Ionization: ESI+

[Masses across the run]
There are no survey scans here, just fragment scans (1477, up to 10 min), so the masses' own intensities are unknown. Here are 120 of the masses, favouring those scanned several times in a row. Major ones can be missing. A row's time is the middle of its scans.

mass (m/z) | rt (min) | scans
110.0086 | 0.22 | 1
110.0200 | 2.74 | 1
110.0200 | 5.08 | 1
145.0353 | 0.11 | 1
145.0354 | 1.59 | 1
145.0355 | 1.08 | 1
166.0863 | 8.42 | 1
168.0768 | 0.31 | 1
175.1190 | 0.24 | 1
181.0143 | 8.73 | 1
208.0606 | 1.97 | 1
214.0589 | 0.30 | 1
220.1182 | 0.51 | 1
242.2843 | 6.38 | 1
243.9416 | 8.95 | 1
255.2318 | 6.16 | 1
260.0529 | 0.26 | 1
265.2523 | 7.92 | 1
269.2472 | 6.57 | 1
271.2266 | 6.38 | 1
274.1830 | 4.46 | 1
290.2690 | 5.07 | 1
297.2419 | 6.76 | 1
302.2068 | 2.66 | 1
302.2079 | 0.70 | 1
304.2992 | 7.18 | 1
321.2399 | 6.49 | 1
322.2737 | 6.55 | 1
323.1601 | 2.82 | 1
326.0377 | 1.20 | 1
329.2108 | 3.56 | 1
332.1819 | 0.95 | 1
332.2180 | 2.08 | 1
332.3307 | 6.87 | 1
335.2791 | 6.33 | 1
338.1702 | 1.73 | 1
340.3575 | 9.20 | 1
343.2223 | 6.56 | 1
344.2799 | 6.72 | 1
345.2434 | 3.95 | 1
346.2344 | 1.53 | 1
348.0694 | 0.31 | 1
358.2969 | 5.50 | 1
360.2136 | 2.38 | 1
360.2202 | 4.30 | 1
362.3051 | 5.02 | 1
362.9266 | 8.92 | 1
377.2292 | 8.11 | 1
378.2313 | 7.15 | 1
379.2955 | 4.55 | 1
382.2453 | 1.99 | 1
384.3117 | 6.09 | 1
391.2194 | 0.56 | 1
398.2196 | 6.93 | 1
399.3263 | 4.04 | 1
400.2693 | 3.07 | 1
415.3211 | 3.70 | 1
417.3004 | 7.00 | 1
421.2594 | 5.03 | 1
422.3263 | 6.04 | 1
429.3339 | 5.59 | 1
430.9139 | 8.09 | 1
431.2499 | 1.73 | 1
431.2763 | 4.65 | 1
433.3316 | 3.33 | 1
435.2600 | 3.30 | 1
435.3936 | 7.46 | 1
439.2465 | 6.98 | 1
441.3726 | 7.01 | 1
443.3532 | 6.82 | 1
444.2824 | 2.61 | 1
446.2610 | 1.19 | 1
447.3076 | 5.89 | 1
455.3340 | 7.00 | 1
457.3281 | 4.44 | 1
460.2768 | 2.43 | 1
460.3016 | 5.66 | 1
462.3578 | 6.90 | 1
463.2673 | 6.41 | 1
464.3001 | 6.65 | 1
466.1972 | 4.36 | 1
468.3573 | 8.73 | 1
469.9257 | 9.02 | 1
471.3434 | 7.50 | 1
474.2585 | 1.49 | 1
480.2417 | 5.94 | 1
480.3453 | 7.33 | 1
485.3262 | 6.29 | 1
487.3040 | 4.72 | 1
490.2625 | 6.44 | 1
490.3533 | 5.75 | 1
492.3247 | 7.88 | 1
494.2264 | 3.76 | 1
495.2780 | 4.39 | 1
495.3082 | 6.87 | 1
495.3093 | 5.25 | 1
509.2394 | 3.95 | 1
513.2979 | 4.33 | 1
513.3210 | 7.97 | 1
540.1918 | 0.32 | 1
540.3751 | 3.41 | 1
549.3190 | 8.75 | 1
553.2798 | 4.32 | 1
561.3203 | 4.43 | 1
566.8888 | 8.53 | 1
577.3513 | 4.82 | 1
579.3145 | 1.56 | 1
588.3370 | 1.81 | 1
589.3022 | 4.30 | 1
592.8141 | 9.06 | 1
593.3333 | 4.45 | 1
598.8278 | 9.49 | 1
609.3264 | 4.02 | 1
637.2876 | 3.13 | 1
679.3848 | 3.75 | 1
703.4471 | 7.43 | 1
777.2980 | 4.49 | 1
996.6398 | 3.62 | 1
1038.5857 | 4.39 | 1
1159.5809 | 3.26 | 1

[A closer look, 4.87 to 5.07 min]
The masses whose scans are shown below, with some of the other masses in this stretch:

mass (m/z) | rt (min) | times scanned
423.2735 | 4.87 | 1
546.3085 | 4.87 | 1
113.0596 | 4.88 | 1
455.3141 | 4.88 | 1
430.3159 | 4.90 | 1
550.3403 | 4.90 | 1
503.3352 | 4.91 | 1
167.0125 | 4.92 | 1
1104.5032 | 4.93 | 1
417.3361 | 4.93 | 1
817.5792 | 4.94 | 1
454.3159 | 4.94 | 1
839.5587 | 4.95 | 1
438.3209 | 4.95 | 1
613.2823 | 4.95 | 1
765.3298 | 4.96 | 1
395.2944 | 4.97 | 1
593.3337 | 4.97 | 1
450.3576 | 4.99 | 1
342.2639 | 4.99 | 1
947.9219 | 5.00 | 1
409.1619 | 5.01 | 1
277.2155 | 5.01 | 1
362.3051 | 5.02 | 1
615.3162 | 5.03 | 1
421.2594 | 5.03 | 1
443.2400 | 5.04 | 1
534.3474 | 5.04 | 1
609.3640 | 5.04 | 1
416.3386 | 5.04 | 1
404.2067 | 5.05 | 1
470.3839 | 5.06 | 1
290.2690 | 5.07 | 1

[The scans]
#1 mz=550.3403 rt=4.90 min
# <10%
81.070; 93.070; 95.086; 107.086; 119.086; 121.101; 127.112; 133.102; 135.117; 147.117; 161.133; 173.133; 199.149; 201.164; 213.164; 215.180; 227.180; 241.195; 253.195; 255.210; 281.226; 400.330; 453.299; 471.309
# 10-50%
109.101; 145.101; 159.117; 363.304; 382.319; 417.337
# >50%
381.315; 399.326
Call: Likely formula C27H48O8S ([M+NH4]+, ion C27H52NO8S+).

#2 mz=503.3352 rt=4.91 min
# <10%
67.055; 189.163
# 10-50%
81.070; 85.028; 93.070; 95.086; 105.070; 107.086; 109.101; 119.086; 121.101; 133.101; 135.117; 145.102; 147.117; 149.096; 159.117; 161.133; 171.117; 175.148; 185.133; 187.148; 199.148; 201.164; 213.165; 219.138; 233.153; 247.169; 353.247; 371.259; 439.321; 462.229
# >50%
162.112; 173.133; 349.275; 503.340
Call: Best ion formula, uncertain: C30H47O6+. A better scan would help confirm this.
Peaks: 67.055 C5H7+ | 81.070 C6H9+ | 85.028 C4H5O2+ | 93.070 C7H9+ | 95.086 C7H11+ | 105.070 C8H9+ | 107.086 C8H11+ | 109.101 C8H13+ | 119.086 C9H11+ | 121.101 C9H13+ | 133.101 C10H13+ | 135.117 C10H15+ | 145.102 C11H13+ | 147.117 C11H15+ | 149.096 C10H13O+ | 159.117 C12H15+ | 161.133 C12H17+ | 171.117 C13H15+ | 173.133 C13H17+ | 175.148 C13H19+ | 185.133 C14H17+ | 187.148 C14H19+ | 189.163 C14H21+ | 199.148 C15H19+ | 201.164 C15H21+ | 213.165 C16H21+ | 219.138 C14H19O2+ | 233.153 C15H21O2+ | 247.169 C16H23O2+ | 349.275 C22H37O3+ | 353.247 C24H33O2+ | 371.259 C24H35O3+ | 439.321 C29H43O3+ (loss of CH2O2 + H2O) | 503.340 C30H47O6+ precursor

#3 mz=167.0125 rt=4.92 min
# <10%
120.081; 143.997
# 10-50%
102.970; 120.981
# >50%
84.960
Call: Reads as inorganic or metal-containing ion.

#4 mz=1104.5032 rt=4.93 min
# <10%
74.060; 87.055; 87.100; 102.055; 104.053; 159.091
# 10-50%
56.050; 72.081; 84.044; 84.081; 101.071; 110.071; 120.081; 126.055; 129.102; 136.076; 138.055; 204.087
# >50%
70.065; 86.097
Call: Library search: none. Formula: undetermined. Fragments with one fitting formula: 159.091 C10H11N2+, 136.076 C8H10NO+, 120.081 C8H10N+, 102.055 C4H8NO2+, 101.071 C4H9N2O+, 86.097 C5H12N+, 84.081 C5H10N+, 84.044 C4H6NO+, 72.081 C4H10N+, 70.065 C4H8N+, 56.050 C3H6N+. Commonly read as 136.076 (tyrosine immonium), 120.081 (phenylalanine immonium), 86.097 (leucine or isoleucine immonium), though other structures fit.

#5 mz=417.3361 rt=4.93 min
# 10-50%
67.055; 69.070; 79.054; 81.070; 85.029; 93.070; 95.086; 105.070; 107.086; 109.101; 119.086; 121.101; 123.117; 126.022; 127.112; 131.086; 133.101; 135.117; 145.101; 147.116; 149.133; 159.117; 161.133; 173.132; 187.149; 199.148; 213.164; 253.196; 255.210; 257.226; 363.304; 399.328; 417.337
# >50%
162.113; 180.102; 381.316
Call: Ion formula C27H45O3+; adduct and structure open.
Peaks: 67.055 C5H7+ | 69.070 C5H9+ | 79.054 C6H7+ | 81.070 C6H9+ | 85.029 C4H5O2+ | 93.070 C7H9+ | 95.086 C7H11+ | 105.070 C8H9+ | 107.086 C8H11+ | 109.101 C8H13+ | 119.086 C9H11+ | 121.101 C9H13+ | 123.117 C9H15+ | 127.112 C8H15O+ | 131.086 C10H11+ | 133.101 C10H13+ | 135.117 C10H15+ | 145.101 C11H13+ | 147.116 C11H15+ | 149.133 C11H17+ | 159.117 C12H15+ | 161.133 C12H17+ | 173.132 C13H17+ | 187.149 C14H19+ | 199.148 C15H19+ | 213.164 C16H21+ | 255.210 C19H27+ | 257.226 C19H29+ | 363.304 C27H39+ (loss of 3 H2O) | 381.316 C27H41O+ (loss of 2 H2O) | 399.328 C27H43O2+ (loss of H2O) | 417.337 C27H45O3+ precursor

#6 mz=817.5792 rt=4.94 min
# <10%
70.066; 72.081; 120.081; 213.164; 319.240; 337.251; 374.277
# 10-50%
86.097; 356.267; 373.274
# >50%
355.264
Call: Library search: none. Formula: undetermined. Fragments with one fitting formula: 86.097 C5H12N+, 70.066 C4H8N+.

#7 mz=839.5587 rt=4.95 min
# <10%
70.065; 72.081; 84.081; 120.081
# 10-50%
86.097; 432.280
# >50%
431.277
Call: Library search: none. Formula: undetermined. Fragments with one fitting formula: 86.097 C5H12N+, 72.081 C4H10N+, 70.065 C4H8N+.

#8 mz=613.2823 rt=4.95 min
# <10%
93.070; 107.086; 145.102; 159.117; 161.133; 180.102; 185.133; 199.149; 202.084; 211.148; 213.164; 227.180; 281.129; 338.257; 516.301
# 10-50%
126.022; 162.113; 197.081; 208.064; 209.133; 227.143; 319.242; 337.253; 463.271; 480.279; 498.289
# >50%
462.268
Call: [M+NH4]+ of C26H45NO10S2; a weak lead is 3-Sulfocholyltaurine, CC(CCC(=O)NCCS(=O)(=O)O)C1CCC2C3C(O)CC4CC(OS(=O)(=O)O)CCC4(C)C3CC(O)C12C or something close to it. Class: Steroids and steroid derivatives.
Ranked candidates for C26H45NO10S2 [M+NH4]+: 3-Sulfocholyltaurine, CC(CCC(=O)NCCS(=O)(=O)O)C1CCC2C3C(O)CC4CC(OS(=O)(=O)O)CCC4(C)C3CC(O)C12C, p=28% | CC(CCC(=O)NCCS(=O)(=O)O)C1CCC2C3C(OS(=O)(=O)O)CC4CC(O)CCC4(C)C3CC(O)C12C, p=14% | CC(CCC(=O)NCCS(=O)(=O)O)C1CCC2C3C(O)CC4CC(O)CCC4(C)C3CC(OS(=O)(=O)O)C12C (in silico), p=3% | something else, p=55%
Peaks: 93.070 C7H9+ | 107.086 C8H11+ | 126.022 C2H8NO3S+ | 145.102 C11H13+ | 159.117 C12H15+ | 161.133 C12H17+ | 162.113 C7H16NO3+ | 180.102 C10H14NO2+ | 185.133 C14H17+ | 197.081 C10H13O4+ | 199.149 C15H19+ | 208.064 C7H14NO4S+ | 211.148 C16H19+ | 213.164 C16H21+ | 227.143 C16H19O+ | 227.180 C17H23+ | 281.129 C17H17N2O2+ | 462.268 C22H40NO9+ | 498.289 C23H48NO6S2+ | 516.301 C26H46NO7S+ (loss of H3NO3S)

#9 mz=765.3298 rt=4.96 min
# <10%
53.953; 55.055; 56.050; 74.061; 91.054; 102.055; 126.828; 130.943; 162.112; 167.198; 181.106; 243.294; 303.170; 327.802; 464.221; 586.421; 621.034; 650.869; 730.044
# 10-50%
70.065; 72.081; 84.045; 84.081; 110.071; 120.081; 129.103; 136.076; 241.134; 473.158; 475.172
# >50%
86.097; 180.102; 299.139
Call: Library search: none. Formula: undetermined. Fragments with one fitting formula: 136.076 C8H10NO+, 129.103 C6H13N2O+, 120.081 C8H10N+, 102.055 C4H8NO2+, 91.054 C7H7+, 86.097 C5H12N+, 84.081 C5H10N+, 84.045 C4H6NO+, 74.061 C3H8NO+, 72.081 C4H10N+, 70.065 C4H8N+, 56.050 C3H6N+, 55.055 C4H7+. Commonly read as 120.081 (phenylalanine immonium), 86.097 (leucine or isoleucine immonium), 84.081 (lysine or pipecolate immonium), though other structures fit.

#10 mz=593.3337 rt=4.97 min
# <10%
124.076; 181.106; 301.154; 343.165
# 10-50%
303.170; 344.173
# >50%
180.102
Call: Tentatively Urobilinogen, CCC1=C(C)C(Cc2[nH]c(Cc3[nH]c(CC4NC(=O)C(C)=C4CC)c(C)c3CCC(=O)O)c(CCC(=O)O)c2C)NC1=O (C33H44N4O6, [M+H]+). Class: Tetrapyrroles and derivatives.
Ranked candidates for C33H44N4O6 [M+H]+: Urobilinogen, CCC1=C(C)C(Cc2[nH]c(Cc3[nH]c(CC4NC(=O)C(C)=C4CC)c(C)c3CCC(=O)O)c(CCC(=O)O)c2C)NC1=O, p=64% | CCC1=C(C)C(Cc2[nH]c(Cc3[nH]c(CC4NC(=O)C(CC)=C4C)c(C)c3CCC(=O)O)c(CCC(=O)O)c2C)NC1=O, p=6% | something else, p=30%
Peaks: 124.076 C7H10NO+ | 180.102 C10H14NO2+ | 301.154 C17H21N2O3+ | 303.170 C17H23N2O3+ | 343.165 C19H23N2O4+ | 344.173 C19H24N2O4+•

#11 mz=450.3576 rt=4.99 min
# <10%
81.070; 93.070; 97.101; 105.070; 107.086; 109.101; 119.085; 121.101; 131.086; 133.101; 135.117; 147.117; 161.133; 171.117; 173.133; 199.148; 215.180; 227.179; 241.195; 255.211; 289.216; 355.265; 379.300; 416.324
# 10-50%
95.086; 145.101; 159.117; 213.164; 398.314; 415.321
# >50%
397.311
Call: Likely formula C27H44O4 ([M+NH4]+, ion C27H48NO4+).
Ranked candidates for C27H44O4 [M+NH4]+: 3beta,7alpha-Dihydroxy-5-cholestenoate, CC(CCCC(C)C1CCC2C3C(O)C=C4CC(O)CCC4(C)C3CCC12C)C(=O)O, p=17% | CC(CCCC(C)C1CCC2C3=CCC4CC(O)CCC4(C)C3CC(O)C21C)C(=O)O (in silico), p=3% | something else, p=80%
Peaks: 81.070 C6H9+ | 93.070 C7H9+ | 95.086 C7H11+ | 97.101 C7H13+ | 105.070 C8H9+ | 107.086 C8H11+ | 109.101 C8H13+ | 119.085 C9H11+ | 121.101 C9H13+ | 131.086 C10H11+ | 133.101 C10H13+ | 135.117 C10H15+ | 145.101 C11H13+ | 147.117 C11H15+ | 159.117 C12H15+ | 161.133 C12H17+ | 171.117 C13H15+ | 173.133 C13H17+ | 199.148 C15H19+ | 213.164 C16H21+ | 215.180 C16H23+ | 227.179 C17H23+ | 241.195 C18H25+ | 289.216 C19H29O2+ | 355.265 C24H35O2+ | 379.300 C27H39O+ | 397.311 C27H41O2+ (loss of 2 H2O + NH3) | 415.321 C27H43O3+ (loss of H2O + NH3)

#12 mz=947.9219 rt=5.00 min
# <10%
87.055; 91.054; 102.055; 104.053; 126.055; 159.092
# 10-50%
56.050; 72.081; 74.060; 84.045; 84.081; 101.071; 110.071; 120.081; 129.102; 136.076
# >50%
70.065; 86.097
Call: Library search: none. Formula: undetermined. Fragments with one fitting formula: 159.092 C10H11N2+, 120.081 C8H10N+, 101.071 C4H9N2O+, 87.055 C3H7N2O+, 86.097 C5H12N+, 84.081 C5H10N+, 84.045 C4H6NO+, 74.060 C3H8NO+, 72.081 C4H10N+, 70.065 C4H8N+, 56.050 C3H6N+. Commonly read as 120.081 (phenylalanine immonium), 86.097 (leucine or isoleucine immonium), 84.081 (lysine or pipecolate immonium), though other structures fit.

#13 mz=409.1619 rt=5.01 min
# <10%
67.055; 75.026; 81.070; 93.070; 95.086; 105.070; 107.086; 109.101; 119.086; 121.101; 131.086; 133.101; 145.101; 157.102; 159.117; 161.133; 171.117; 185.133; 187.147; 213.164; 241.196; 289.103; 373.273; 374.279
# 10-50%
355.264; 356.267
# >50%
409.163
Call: Best ion formula, uncertain: C22H26NaO6+.

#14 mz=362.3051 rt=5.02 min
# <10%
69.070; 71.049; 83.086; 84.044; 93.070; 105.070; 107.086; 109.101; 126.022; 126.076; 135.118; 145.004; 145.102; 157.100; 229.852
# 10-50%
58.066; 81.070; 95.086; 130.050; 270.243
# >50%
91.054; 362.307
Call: Likely C[N+](C)(CCCCCCCCCCCCCC(=O)O)Cc1ccccc1 or a close isomer (C23H40NO2, [M]+).
Peaks: 58.066 C3H8N+ | 69.070 C5H9+ | 71.049 C4H7O+ | 81.070 C6H9+ | 83.086 C6H11+ | 84.044 C4H6NO+ | 91.054 C7H7+ | 93.070 C7H9+ | 95.086 C7H11+ | 105.070 C8H9+ | 107.086 C8H11+ | 109.101 C8H13+ | 135.118 C10H15+ | 145.102 C11H13+ | 157.100 C12H13+ | 270.243 C16H32NO2+ (loss of C7H8) | 362.307 C23H40NO2+ precursor

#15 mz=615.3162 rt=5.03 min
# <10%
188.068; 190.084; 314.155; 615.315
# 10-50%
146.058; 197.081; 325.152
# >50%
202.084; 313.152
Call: Appears at about the same time as scan 10, and the two masses fit one molecule, C33H44N4O6, as [M+H]+ there and [M+Na]+ here. Likely Urobilinogen, CCC1=C(C)C(Cc2[nH]c(Cc3[nH]c(CC4NC(=O)C(C)=C4CC)c(C)c3CCC(=O)O)c(CCC(=O)O)c2C)NC1=O (C33H44N4O6, [M+Na]+).
Ranked candidates for C33H44N4O6 [M+Na]+: Urobilinogen, CCC1=C(C)C(Cc2[nH]c(Cc3[nH]c(CC4NC(=O)C(C)=C4CC)c(C)c3CCC(=O)O)c(CCC(=O)O)c2C)NC1=O, p=73% | CCC1=C(C)C(Cc2[nH]c(Cc3[nH]c(CC4NC(=O)C(CC)=C4C)c(C)c3CCC(=O)O)c(CCC(=O)O)c2C)NC1=O, p=8% | something else, p=19%
Peaks: 146.058 C7H9NNaO+ | 188.068 C9H11NNaO2+ | 190.084 C9H13NNaO2+ | 202.084 C10H13NNaO2+ | 615.315 C33H44N4NaO6+ precursor

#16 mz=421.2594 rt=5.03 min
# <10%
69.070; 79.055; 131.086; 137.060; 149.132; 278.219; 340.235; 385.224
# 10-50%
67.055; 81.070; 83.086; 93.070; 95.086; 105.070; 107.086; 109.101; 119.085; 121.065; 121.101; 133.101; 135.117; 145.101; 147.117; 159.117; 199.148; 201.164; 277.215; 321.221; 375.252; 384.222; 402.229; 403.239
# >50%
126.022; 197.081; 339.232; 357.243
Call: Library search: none. Formula: undetermined. Losses from the precursor: CH2O2 + H2O to 357.243. Fragments with one fitting formula: 159.117 C12H15+, 147.117 C11H15+, 145.101 C11H13+, 135.117 C10H15+, 133.101 C10H13+, 131.086 C10H11+, 121.101 C9H13+, 119.085 C9H11+, 109.101 C8H13+, 107.086 C8H11+, 105.070 C8H9+, 95.086 C7H11+, 93.070 C7H9+, 83.086 C6H11+, 81.070 C6H9+, 79.055 C6H7+, 69.070 C5H9+, 67.055 C5H7+.

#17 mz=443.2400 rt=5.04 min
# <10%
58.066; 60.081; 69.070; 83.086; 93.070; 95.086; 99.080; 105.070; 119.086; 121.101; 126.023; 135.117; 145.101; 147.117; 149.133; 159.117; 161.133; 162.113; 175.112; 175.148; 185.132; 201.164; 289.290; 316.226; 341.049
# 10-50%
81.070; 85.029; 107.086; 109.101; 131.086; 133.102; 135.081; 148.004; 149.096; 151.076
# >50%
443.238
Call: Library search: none. Candidate ion formulas, none certain: C21H35N2O8+ 0.09. Fragments with one fitting formula: 161.133 C12H17+, 159.117 C12H15+, 149.133 C11H17+, 147.117 C11H15+, 145.101 C11H13+, 135.117 C10H15+, 133.102 C10H13+, 131.086 C10H11+, 121.101 C9H13+, 119.086 C9H11+, 109.101 C8H13+, 107.086 C8H11+, 105.070 C8H9+, 95.086 C7H11+, 93.070 C7H9+, 85.029 C4H5O2+, 83.086 C6H11+, 81.070 C6H9+, 69.070 C5H9+, 60.081 C3H10N+, 58.066 C3H8N+. Commonly read as 85.029 (the acylcarnitine marker), though other structures fit.

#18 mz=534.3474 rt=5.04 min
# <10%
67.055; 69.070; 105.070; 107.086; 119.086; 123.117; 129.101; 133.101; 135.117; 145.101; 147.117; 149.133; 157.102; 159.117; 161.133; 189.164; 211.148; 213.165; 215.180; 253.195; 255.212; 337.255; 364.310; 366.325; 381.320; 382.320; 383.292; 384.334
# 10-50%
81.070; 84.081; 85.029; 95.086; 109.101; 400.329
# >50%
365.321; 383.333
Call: Best ion formula, uncertain: C27H52NO7S+. A better scan would help confirm this.
Peaks: 67.055 C5H7+ | 69.070 C5H9+ | 81.070 C6H9+ | 85.029 C4H5O2+ | 95.086 C7H11+ | 105.070 C8H9+ | 107.086 C8H11+ | 109.101 C8H13+ | 119.086 C9H11+ | 123.117 C9H15+ | 133.101 C10H13+ | 135.117 C10H15+ | 145.101 C11H13+ | 147.117 C11H15+ | 149.133 C11H17+ | 157.102 C12H13+ | 159.117 C12H15+ | 161.133 C12H17+ | 189.164 C14H21+ | 211.148 C16H19+ | 213.165 C16H21+ | 215.180 C16H23+ | 253.195 C19H25+ | 255.212 C19H27+ | 337.255 C21H37OS+ | 381.320 C24H45OS+ | 383.333 C24H47OS+

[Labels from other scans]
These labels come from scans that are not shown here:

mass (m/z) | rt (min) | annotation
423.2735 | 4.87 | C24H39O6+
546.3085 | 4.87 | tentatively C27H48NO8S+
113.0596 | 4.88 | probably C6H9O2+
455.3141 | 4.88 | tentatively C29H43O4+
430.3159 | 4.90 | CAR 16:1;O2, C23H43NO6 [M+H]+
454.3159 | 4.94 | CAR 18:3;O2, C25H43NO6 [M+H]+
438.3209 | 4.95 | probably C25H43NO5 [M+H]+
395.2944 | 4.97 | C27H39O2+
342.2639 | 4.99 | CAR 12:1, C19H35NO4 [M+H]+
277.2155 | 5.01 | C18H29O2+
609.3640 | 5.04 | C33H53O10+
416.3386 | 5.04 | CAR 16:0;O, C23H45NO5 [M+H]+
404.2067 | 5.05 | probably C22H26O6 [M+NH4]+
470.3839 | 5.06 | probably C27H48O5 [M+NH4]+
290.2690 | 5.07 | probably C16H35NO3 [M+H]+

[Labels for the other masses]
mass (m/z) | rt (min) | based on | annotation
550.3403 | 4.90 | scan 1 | probably C27H48O8S [M+NH4]+
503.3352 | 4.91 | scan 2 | tentatively C30H47O6+
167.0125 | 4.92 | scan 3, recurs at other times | probably an inorganic or metal-containing ion (perhaps background, or a peak's tail)
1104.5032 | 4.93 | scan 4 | unassigned
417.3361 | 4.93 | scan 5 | C27H45O3+
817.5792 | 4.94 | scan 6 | unassigned
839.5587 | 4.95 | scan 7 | unassigned
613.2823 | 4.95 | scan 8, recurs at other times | tentatively 3-Sulfocholyltaurine or an isomer, C26H45NO10S2 [M+NH4]+ (perhaps background, or a peak's tail)
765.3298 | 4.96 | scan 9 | unassigned
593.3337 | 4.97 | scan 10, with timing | probably [M+H]+ of the molecule that gives 615.3162 (likely Urobilinogen)
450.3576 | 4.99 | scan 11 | probably C27H44O4 [M+NH4]+
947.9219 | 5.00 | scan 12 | unassigned
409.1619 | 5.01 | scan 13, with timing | probably [M+Na]+ of the molecule that gives 404.2067 (C22H26O6)
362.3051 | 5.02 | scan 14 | likely C[N+](C)(CCCCCCCCCCCCCC(=O)O)Cc1ccccc1 or an isomer, C23H40NO2 [M]+
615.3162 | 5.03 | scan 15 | likely Urobilinogen, C33H44N4O6 [M+Na]+
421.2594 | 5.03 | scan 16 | unassigned
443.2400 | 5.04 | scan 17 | unassigned
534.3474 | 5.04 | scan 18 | tentatively C27H52NO7S+

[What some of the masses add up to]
- At 5.03 min, 2 masses probably come from one molecule, likely Urobilinogen (C33H44N4O6): 615.3162 [M+Na]+ and 593.3337 [M+H]+.
- At 5.05 min, 2 masses probably come from one molecule, C22H26O6: 404.2067 [M+NH4]+ and 409.1619 [M+Na]+.